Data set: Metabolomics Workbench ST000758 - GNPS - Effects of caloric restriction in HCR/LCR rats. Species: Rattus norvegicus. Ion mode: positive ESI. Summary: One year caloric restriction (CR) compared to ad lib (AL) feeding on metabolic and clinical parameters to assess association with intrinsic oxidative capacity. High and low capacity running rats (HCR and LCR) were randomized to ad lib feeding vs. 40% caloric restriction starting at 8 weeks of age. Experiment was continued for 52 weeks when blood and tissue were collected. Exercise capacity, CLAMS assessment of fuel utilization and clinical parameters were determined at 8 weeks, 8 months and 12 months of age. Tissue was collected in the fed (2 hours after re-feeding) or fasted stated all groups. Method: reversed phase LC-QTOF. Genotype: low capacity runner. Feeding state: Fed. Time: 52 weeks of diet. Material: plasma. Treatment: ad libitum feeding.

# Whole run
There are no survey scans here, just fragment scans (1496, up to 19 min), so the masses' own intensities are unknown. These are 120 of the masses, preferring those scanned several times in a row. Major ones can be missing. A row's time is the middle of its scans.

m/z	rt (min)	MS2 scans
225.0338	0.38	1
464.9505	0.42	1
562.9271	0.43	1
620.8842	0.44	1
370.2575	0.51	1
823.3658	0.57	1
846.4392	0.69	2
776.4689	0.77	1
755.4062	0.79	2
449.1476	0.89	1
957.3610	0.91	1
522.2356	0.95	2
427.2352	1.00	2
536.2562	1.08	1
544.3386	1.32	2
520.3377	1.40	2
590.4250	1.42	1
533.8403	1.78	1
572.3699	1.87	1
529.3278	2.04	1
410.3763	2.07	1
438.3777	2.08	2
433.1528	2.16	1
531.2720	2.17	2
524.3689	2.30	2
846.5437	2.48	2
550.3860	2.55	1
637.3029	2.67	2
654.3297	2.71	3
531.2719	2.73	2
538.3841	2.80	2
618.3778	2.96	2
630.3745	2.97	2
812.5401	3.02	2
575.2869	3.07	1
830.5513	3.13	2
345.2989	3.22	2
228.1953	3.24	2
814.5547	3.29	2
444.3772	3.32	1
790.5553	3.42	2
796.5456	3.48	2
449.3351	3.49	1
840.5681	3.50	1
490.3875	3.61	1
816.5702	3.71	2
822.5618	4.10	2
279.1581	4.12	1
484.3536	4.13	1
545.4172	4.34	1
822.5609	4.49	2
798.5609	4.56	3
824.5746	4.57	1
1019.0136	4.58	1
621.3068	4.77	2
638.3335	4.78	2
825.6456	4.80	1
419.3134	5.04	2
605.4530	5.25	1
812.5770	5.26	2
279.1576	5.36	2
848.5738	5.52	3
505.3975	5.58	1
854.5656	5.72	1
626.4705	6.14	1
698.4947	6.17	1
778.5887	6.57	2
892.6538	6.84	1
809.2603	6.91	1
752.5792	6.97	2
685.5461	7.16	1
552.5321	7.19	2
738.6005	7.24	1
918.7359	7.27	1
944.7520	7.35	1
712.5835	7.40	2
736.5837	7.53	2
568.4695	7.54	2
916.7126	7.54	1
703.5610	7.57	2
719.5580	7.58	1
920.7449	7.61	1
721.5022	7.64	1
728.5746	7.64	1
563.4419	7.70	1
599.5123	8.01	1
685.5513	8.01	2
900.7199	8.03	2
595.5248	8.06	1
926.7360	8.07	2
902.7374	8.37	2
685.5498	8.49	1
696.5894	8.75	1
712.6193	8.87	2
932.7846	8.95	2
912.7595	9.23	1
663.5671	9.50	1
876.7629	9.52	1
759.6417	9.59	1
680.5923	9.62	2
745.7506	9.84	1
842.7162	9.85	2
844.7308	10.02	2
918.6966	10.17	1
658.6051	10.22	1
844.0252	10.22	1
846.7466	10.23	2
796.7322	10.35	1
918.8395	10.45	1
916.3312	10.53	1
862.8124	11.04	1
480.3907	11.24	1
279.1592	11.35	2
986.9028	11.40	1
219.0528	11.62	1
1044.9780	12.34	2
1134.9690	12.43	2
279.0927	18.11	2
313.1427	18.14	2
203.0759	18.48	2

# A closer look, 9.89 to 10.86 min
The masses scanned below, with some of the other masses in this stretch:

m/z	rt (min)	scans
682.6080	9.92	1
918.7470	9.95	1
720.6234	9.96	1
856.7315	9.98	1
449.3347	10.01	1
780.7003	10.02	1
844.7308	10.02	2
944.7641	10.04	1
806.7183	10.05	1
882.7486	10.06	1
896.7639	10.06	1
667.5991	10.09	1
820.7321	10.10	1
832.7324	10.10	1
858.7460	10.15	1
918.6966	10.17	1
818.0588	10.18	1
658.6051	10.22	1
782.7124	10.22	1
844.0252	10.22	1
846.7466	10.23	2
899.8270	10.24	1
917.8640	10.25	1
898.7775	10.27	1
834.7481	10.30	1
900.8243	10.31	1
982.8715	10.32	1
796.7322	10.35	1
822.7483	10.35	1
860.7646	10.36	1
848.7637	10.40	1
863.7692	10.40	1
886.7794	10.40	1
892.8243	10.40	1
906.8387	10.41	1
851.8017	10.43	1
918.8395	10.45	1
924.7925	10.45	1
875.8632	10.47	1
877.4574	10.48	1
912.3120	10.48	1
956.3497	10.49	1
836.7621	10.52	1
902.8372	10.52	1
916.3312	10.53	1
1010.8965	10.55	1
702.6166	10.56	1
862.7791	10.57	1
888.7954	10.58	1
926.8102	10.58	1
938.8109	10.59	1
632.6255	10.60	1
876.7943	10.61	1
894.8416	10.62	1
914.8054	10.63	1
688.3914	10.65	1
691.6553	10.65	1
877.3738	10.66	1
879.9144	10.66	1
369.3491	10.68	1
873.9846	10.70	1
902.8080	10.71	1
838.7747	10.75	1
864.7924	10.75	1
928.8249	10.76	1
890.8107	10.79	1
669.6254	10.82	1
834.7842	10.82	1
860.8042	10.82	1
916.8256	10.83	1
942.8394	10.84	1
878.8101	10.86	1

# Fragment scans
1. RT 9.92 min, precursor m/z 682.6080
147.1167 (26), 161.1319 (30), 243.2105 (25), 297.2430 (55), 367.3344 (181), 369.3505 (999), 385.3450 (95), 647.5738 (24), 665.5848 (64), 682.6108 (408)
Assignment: Lipid CE 18:2;O (C45H76O3, [M+NH4]+); chains and positions are not fixed. Estimated probability 0.94.
Fragment ions:
- 297.2430: C18H33O3+
- 367.3344: C27H43+
- 369.3505: C27H45+
- 385.3450: C27H45O+
- 665.5848: C45H77O3+
- 682.6108: C45H80NO3+ precursor

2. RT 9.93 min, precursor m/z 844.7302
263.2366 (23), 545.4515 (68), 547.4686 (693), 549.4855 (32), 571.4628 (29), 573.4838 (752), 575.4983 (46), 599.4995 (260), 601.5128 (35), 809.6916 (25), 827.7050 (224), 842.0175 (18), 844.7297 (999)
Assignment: Precursor ion composition C53H98NO6+; no structure assigned.
Fragment ions:
- 547.4686: C35H63O4+
- 549.4855: C35H65O4+
- 573.4838: C37H65O4+
- 599.4995: C39H67O4+
- 844.7297: C53H98NO6+ precursor

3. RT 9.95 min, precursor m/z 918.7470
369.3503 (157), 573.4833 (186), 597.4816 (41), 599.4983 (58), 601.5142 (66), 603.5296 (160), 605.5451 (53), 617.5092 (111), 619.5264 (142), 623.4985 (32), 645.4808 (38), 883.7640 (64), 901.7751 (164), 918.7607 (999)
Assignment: Ion formula C59H100NO6+; adduct and structure open. Estimated probability 0.93. Class: Glycerolipids.
Fragment ions:
- 369.3503: C27H45+
- 573.4833: C37H65O4+
- 599.4983: C39H67O4+
- 601.5142: C39H69O4+
- 603.5296: C39H71O4+
- 617.5092: C39H69O5+
- 619.5264: C39H71O5+
- 623.4985: C41H67O4+
- 918.7607: C59H100NO6+ precursor

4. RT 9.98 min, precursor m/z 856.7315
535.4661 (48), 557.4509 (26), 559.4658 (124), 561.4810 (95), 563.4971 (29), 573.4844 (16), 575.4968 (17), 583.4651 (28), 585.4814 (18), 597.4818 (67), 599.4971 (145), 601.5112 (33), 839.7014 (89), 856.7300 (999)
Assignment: The ion is best explained as C54H98NO6+.
Fragment ions:
- 573.4844: C37H65O4+
- 856.7300: C54H98NO6+ precursor

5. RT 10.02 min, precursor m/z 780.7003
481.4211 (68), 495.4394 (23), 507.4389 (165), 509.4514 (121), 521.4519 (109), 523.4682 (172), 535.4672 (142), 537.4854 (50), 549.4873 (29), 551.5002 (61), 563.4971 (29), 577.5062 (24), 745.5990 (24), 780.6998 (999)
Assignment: Lipid: TG 45:1 (C48H90O6, [M+NH4]+).
Fragment ions:
- 481.4211: C30H57O4+
- 495.4394: C31H59O4+
- 507.4389: C32H59O4+
- 523.4682: C33H63O4+
- 537.4854: C34H65O4+
- 549.4873: C35H65O4+
- 551.5002: C35H67O4+
- 780.6998: C48H94NO6+ precursor

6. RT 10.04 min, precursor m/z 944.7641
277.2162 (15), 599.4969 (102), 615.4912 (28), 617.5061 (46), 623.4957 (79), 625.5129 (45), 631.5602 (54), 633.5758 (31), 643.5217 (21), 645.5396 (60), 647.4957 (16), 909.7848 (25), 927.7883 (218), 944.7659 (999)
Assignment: Tentative composition C61H102NO6+. This scan alone may not settle the call.

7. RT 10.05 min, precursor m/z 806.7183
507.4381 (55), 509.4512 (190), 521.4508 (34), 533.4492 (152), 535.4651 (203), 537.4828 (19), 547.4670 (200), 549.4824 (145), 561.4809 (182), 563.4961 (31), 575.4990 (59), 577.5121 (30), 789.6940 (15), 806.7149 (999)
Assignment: [M+NH4]+ of TG 47:2, C50H92O6 (rule-based lipid annotation).
Fragment ions:
- 507.4381: C32H59O4+
- 575.4990: C37H67O4+
- 789.6940: C50H93O6+
- 806.7149: C50H96NO6+ precursor

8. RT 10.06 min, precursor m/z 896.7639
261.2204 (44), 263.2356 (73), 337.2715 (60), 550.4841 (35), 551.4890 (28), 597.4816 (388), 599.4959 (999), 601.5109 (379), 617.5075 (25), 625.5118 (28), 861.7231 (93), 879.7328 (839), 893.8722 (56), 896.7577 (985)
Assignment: Level 4: C57H102NO6+.
Fragment ions:
- 261.2204: C18H29O+
- 263.2356: C18H31O+
- 337.2715: C21H37O3+

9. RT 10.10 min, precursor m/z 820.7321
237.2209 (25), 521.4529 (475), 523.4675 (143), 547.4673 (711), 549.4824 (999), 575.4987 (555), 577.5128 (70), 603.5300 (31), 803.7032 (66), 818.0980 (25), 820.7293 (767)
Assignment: Lipid: TG 48:2 (C51H94O6, [M+NH4]+).
Fragment ions:
- 521.4529: C33H61O4+
- 575.4987: C37H67O4+
- 820.7293: C51H98NO6+ precursor

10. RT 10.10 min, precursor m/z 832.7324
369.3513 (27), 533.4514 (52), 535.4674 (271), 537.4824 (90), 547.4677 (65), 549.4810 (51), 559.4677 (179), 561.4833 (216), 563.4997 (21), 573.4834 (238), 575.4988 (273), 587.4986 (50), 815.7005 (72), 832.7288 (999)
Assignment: Precursor ion composition C52H98NO6+; no structure assigned.
Fragment ions:
- 369.3513: C27H45+
- 547.4677: C35H63O4+
- 559.4677: C36H63O4+
- 561.4833: C36H65O4+
- 563.4997: C36H67O4+
- 573.4834: C37H65O4+
- 575.4988: C37H67O4+
- 587.4986: C38H67O4+

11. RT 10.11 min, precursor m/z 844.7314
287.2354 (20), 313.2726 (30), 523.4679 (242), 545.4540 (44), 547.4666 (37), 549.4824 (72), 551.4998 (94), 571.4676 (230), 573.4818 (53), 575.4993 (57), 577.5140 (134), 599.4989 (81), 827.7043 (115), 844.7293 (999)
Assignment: Level 4: C53H98NO6+.
Fragment ions:
- 287.2354: C20H31O+
- 313.2726: C19H37O3+
- 523.4679: C33H63O4+
- 545.4540: C35H61O4+
- 551.4998: C35H67O4+
- 571.4676: C37H63O4+
- 575.4993: C37H67O4+
- 599.4989: C39H67O4+
- 844.7293: C53H98NO6+ precursor

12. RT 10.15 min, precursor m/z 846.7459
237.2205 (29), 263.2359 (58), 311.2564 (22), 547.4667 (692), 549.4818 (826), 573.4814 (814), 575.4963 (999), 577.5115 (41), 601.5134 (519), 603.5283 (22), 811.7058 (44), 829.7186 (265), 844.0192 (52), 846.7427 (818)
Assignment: Tentative composition C53H98NO6+. The selected precursor is its M+2 isotope peak.

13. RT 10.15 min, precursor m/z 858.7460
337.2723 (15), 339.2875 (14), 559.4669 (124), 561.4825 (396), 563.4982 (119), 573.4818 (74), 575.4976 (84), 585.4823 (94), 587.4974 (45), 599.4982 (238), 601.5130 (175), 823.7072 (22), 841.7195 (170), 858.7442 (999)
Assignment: Precursor ion composition C54H100NO6+; no structure assigned.

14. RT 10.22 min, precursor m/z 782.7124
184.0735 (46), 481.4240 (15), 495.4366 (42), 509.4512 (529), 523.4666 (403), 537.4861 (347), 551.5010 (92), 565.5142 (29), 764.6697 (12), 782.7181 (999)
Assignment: Tentative composition C48H94NO6+. The selected precursor is its M+2 isotope peak.

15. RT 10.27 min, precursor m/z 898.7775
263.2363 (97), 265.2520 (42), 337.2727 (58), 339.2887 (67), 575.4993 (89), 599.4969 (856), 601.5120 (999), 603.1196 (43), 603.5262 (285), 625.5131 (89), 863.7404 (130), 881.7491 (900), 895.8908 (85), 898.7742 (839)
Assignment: Level 4: C57H104NO6+.
Fragment ions:
- 263.2363: C18H31O+
- 265.2520: C18H33O+
- 337.2727: C21H37O3+
- 339.2887: C21H39O3+
- 575.4993: C37H67O4+

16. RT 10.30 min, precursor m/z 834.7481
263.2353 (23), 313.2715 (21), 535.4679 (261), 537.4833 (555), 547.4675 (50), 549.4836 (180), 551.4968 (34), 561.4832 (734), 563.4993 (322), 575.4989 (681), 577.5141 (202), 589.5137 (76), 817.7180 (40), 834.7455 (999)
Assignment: triacylglycerol; TG 49:2; C52H96O6; [M+NH4]+.
Fragment ions:
- 535.4679: C34H63O4+
- 537.4833: C34H65O4+
- 547.4675: C35H63O4+
- 549.4836: C35H65O4+
- 561.4832: C36H65O4+
- 563.4993: C36H67O4+
- 575.4989: C37H67O4+
- 577.5141: C37H69O4+
- 834.7455: C52H100NO6+ precursor

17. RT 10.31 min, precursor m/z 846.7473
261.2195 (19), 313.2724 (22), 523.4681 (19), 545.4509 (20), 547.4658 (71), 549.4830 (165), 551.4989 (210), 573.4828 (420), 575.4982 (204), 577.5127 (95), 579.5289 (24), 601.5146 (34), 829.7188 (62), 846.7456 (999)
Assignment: [M+NH4]+ of TG 50:3, C53H96O6 (rule-based lipid annotation).
Fragment ions:
- 261.2195: C18H29O+
- 313.2724: C19H37O3+
- 523.4681: C33H63O4+
- 551.4989: C35H67O4+
- 601.5146: C39H69O4+
- 846.7456: C53H100NO6+ precursor

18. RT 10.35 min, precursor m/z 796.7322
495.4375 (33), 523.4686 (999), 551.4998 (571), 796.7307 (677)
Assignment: [M+NH4]+ of TG 46:0, C49H94O6 (rule-based lipid annotation).
Fragment ions:
- 523.4686: C33H63O4+
- 551.4998: C35H67O4+
- 796.7307: C49H98NO6+ precursor

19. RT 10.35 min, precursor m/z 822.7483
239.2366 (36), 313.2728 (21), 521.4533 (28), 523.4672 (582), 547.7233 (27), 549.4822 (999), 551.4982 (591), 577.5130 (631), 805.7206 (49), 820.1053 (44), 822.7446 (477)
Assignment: triacylglycerol; TG 48:1; C51H96O6; [M+NH4]+. Sum composition; the individual chains are not resolved.

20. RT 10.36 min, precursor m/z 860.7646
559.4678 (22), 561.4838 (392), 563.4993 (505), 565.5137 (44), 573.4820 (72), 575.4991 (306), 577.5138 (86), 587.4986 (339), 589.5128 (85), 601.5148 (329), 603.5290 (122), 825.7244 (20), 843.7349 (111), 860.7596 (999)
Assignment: Precursor ion composition C54H102NO6+; no structure assigned.
Fragment ions:
- 559.4678: C36H63O4+
- 561.4838: C36H65O4+
- 563.4993: C36H67O4+
- 575.4991: C37H67O4+
- 587.4986: C38H67O4+
- 601.5148: C39H69O4+

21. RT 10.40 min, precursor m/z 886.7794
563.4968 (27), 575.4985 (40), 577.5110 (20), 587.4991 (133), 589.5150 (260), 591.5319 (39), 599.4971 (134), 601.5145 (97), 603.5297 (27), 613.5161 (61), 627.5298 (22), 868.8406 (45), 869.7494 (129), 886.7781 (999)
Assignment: Ion formula C56H104NO6+; adduct and structure open. Estimated probability 1.00. Class: Glycerolipids.
Fragment ions:
- 575.4985: C37H67O4+
- 587.4991: C38H67O4+
- 589.5150: C38H69O4+
- 591.5319: C38H71O4+
- 601.5145: C39H69O4+
- 603.5297: C39H71O4+
- 613.5161: C40H69O4+
- 627.5298: C41H71O4+
- 886.7781: C56H104NO6+ precursor

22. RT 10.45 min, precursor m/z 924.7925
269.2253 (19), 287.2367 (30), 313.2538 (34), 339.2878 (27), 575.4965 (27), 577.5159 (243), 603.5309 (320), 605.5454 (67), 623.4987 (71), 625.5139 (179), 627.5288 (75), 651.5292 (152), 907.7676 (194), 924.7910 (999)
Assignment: Level 3: TG 56:6 | C59H102O6 | [M+NH4]+.
Fragment ions:
- 269.2253: C20H29+
- 287.2367: C20H31O+
- 313.2538: C22H33O+
- 339.2878: C21H39O3+
- 577.5159: C37H69O4+
- 603.5309: C39H71O4+
- 605.5454: C39H73O4+
- 623.4987: C41H67O4+
- 625.5139: C41H69O4+
- 651.5292: C43H71O4+
- 907.7676: C59H103O6+
- 924.7910: C59H106NO6+ precursor

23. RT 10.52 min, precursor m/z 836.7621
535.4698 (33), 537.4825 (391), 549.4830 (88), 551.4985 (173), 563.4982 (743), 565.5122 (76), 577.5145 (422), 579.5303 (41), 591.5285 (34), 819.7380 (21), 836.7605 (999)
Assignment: Level 3: TG 49:1 | C52H98O6 | [M+NH4]+.
Fragment ions:
- 535.4698: C34H63O4+
- 577.5145: C37H69O4+
- 579.5303: C37H71O4+
- 836.7605: C52H102NO6+ precursor

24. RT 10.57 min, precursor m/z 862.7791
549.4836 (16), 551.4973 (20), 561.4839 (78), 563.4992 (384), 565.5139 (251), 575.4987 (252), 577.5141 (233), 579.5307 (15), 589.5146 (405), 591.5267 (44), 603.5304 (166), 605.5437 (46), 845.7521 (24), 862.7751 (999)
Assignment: Level 3: TG 51:2 | C54H100O6 | [M+NH4]+.
Fragment ions:
- 561.4839: C36H65O4+
- 563.4992: C36H67O4+
- 575.4987: C37H67O4+
- 577.5141: C37H69O4+
- 589.5146: C38H69O4+
- 603.5304: C39H71O4+
- 845.7521: C54H101O6+

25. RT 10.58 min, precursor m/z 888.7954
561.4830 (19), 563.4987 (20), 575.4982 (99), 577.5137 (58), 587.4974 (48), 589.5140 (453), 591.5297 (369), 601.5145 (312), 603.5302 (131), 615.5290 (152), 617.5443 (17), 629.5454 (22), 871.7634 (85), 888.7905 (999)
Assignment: Level 3: TG 53:3 | C56H102O6 | [M+NH4]+.
Fragment ions:
- 561.4830: C36H65O4+
- 563.4987: C36H67O4+
- 589.5140: C38H69O4+
- 591.5297: C38H71O4+
- 601.5145: C39H69O4+
- 603.5302: C39H71O4+
- 629.5454: C41H73O4+

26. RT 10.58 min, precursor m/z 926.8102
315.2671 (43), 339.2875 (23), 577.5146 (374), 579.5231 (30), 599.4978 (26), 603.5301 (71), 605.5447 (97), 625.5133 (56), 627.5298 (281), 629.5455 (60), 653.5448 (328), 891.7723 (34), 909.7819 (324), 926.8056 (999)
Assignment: Level 4: C59H108NO6+.
Fragment ions:
- 315.2671: C22H35O+
- 339.2875: C21H39O3+
- 577.5146: C37H69O4+
- 603.5301: C39H71O4+
- 627.5298: C41H71O4+
- 629.5455: C41H73O4+
- 653.5448: C43H73O4+

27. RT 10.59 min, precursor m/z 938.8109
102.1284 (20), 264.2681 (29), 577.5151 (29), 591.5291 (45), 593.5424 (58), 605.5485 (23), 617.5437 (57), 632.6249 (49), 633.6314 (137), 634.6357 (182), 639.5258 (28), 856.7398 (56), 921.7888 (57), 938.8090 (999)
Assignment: Ion formula C60H108NO6+; adduct and structure open. Estimated probability 0.96. Class: Glycerolipids.
Fragment ions:
- 264.2681: C18H34N+
- 577.5151: C37H69O4+
- 605.5485: C39H73O4+
- 633.6314: C46H81+
- 856.7398: C54H98NO6+
- 921.7888: C60H105O6+
- 938.8090: C60H108NO6+ precursor

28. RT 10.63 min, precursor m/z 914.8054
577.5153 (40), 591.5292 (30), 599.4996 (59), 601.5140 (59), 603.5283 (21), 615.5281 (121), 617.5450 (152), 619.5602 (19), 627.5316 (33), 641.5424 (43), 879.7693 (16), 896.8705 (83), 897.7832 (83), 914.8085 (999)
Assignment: Ion formula C58H108NO6+; adduct and structure open. Estimated probability 0.99. Class: Glycerolipids.
Fragment ions:
- 577.5153: C37H69O4+
- 599.4996: C39H67O4+
- 601.5140: C39H69O4+
- 617.5450: C40H73O4+
- 627.5316: C41H71O4+
- 897.7832: C58H105O6+
- 914.8085: C58H108NO6+ precursor

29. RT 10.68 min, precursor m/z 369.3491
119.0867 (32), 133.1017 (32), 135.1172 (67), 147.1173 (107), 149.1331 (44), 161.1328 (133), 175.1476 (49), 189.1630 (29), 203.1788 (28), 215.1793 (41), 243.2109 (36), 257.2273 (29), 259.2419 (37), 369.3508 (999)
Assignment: Ion formula C27H45+; adduct and structure open. Estimated probability 1.00. Class: Steroids and steroid derivatives. Possibly formed in the source.
Fragment ions:
- 119.0867: C9H11+
- 133.1017: C10H13+
- 135.1172: C10H15+
- 147.1173: C11H15+
- 149.1331: C11H17+
- 161.1328: C12H17+
- 175.1476: C13H19+
- 189.1630: C14H21+
- 203.1788: C15H23+
- 215.1793: C16H23+
- 243.2109: C18H27+
- 257.2273: C19H29+
- 259.2419: C19H31+
- 369.3508: C27H45+ precursor

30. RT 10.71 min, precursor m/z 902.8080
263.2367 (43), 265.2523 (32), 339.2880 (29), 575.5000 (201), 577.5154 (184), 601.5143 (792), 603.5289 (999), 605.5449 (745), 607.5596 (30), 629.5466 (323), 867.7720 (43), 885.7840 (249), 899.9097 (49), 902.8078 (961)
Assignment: [M+NH4]+ of TG 54:3, C57H104O6 (rule-based lipid annotation).
Fragment ions:
- 263.2367: C18H31O+
- 575.5000: C37H67O4+
- 577.5154: C37H69O4+
- 601.5143: C39H69O4+
- 629.5466: C41H73O4+
- 885.7840: C57H105O6+
- 902.8078: C57H108NO6+ precursor

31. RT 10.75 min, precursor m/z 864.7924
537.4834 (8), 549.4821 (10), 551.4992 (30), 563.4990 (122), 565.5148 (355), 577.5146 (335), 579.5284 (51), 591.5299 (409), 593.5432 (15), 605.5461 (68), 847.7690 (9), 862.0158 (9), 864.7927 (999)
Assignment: [M+NH4]+ of TG 51:1, C54H102O6 (rule-based lipid annotation).
Fragment ions:
- 551.4992: C35H67O4+
- 563.4990: C36H67O4+
- 565.5148: C36H69O4+
- 577.5146: C37H69O4+
- 591.5299: C38H71O4+
- 605.5461: C39H73O4+
- 864.7927: C54H106NO6+ precursor

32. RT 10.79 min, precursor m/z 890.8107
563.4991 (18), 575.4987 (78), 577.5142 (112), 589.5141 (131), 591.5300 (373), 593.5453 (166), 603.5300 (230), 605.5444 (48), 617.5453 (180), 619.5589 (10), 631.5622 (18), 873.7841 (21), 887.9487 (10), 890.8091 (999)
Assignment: Level 3: TG 53:2 | C56H104O6 | [M+NH4]+.
Fragment ions:
- 563.4991: C36H67O4+
- 575.4987: C37H67O4+
- 577.5142: C37H69O4+
- 589.5141: C38H69O4+
- 591.5300: C38H71O4+
- 593.5453: C38H73O4+
- 603.5300: C39H71O4+
- 617.5453: C40H73O4+
- 631.5622: C41H75O4+
- 873.7841: C56H105O6+
- 890.8091: C56H108NO6+ precursor

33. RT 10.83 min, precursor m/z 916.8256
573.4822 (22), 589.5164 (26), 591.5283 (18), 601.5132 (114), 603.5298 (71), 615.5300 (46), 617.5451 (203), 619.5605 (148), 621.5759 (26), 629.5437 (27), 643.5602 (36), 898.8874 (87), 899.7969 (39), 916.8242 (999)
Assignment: [M+NH4]+ of TG 55:3, C58H106O6 (rule-based lipid annotation).
Fragment ions:
- 589.5164: C38H69O4+
- 603.5298: C39H71O4+
- 615.5300: C40H71O4+
- 617.5451: C40H73O4+
- 916.8242: C58H110NO6+ precursor

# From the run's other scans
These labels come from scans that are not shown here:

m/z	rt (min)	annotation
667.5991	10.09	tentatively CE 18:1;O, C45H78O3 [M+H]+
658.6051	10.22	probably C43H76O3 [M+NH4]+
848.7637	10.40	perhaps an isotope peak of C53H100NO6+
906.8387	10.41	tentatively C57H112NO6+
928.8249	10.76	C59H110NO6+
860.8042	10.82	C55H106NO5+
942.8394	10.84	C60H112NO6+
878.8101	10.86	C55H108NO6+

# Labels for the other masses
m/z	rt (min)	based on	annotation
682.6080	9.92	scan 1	CE 18:2;O, C45H76O3 [M+NH4]+
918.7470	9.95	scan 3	C59H100NO6+
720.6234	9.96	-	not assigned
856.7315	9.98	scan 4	C54H98NO6+
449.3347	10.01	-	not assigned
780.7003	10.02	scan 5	TG 45:1, C48H90O6 [M+NH4]+
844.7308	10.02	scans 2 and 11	C53H98NO6+
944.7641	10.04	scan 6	tentatively C61H102NO6+
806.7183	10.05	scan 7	TG 47:2, C50H92O6 [M+NH4]+
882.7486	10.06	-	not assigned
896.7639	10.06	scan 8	C57H102NO6+
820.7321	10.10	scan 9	TG 48:2, C51H94O6 [M+NH4]+
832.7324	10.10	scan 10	C52H98NO6+
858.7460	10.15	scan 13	C54H100NO6+
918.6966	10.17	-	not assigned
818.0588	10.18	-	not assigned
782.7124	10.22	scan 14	perhaps an isotope peak of C48H94NO6+
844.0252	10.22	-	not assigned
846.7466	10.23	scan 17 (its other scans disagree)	TG 50:3, C53H96O6 [M+NH4]+
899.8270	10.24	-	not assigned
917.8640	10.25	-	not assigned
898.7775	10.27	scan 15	C57H104NO6+
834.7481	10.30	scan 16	TG 49:2, C52H96O6 [M+NH4]+
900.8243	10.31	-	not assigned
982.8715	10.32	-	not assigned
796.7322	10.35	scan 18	TG 46:0, C49H94O6 [M+NH4]+
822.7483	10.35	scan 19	TG 48:1, C51H96O6 [M+NH4]+
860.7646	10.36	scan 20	C54H102NO6+
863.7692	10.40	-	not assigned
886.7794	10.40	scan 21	C56H104NO6+
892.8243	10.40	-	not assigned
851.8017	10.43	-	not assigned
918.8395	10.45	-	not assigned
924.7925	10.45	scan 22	TG 56:6, C59H102O6 [M+NH4]+
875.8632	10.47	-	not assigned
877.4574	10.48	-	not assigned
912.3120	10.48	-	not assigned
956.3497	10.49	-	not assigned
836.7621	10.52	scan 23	TG 49:1, C52H98O6 [M+NH4]+
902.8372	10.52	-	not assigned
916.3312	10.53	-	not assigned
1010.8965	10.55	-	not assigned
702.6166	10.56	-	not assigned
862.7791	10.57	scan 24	TG 51:2, C54H100O6 [M+NH4]+
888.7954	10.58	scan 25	TG 53:3, C56H102O6 [M+NH4]+
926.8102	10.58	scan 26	C59H108NO6+
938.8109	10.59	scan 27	C60H108NO6+
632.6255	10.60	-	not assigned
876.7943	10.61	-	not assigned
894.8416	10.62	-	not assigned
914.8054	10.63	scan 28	C58H108NO6+
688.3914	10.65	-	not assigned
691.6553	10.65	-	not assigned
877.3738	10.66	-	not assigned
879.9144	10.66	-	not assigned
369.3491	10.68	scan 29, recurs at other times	C27H45+ (perhaps background, or a peak's tail)
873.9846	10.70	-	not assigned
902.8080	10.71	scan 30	TG 54:3, C57H104O6 [M+NH4]+
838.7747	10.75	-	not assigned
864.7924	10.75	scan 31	TG 51:1, C54H102O6 [M+NH4]+
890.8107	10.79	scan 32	TG 53:2, C56H104O6 [M+NH4]+
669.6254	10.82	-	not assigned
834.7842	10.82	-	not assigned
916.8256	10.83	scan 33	TG 55:3, C58H106O6 [M+NH4]+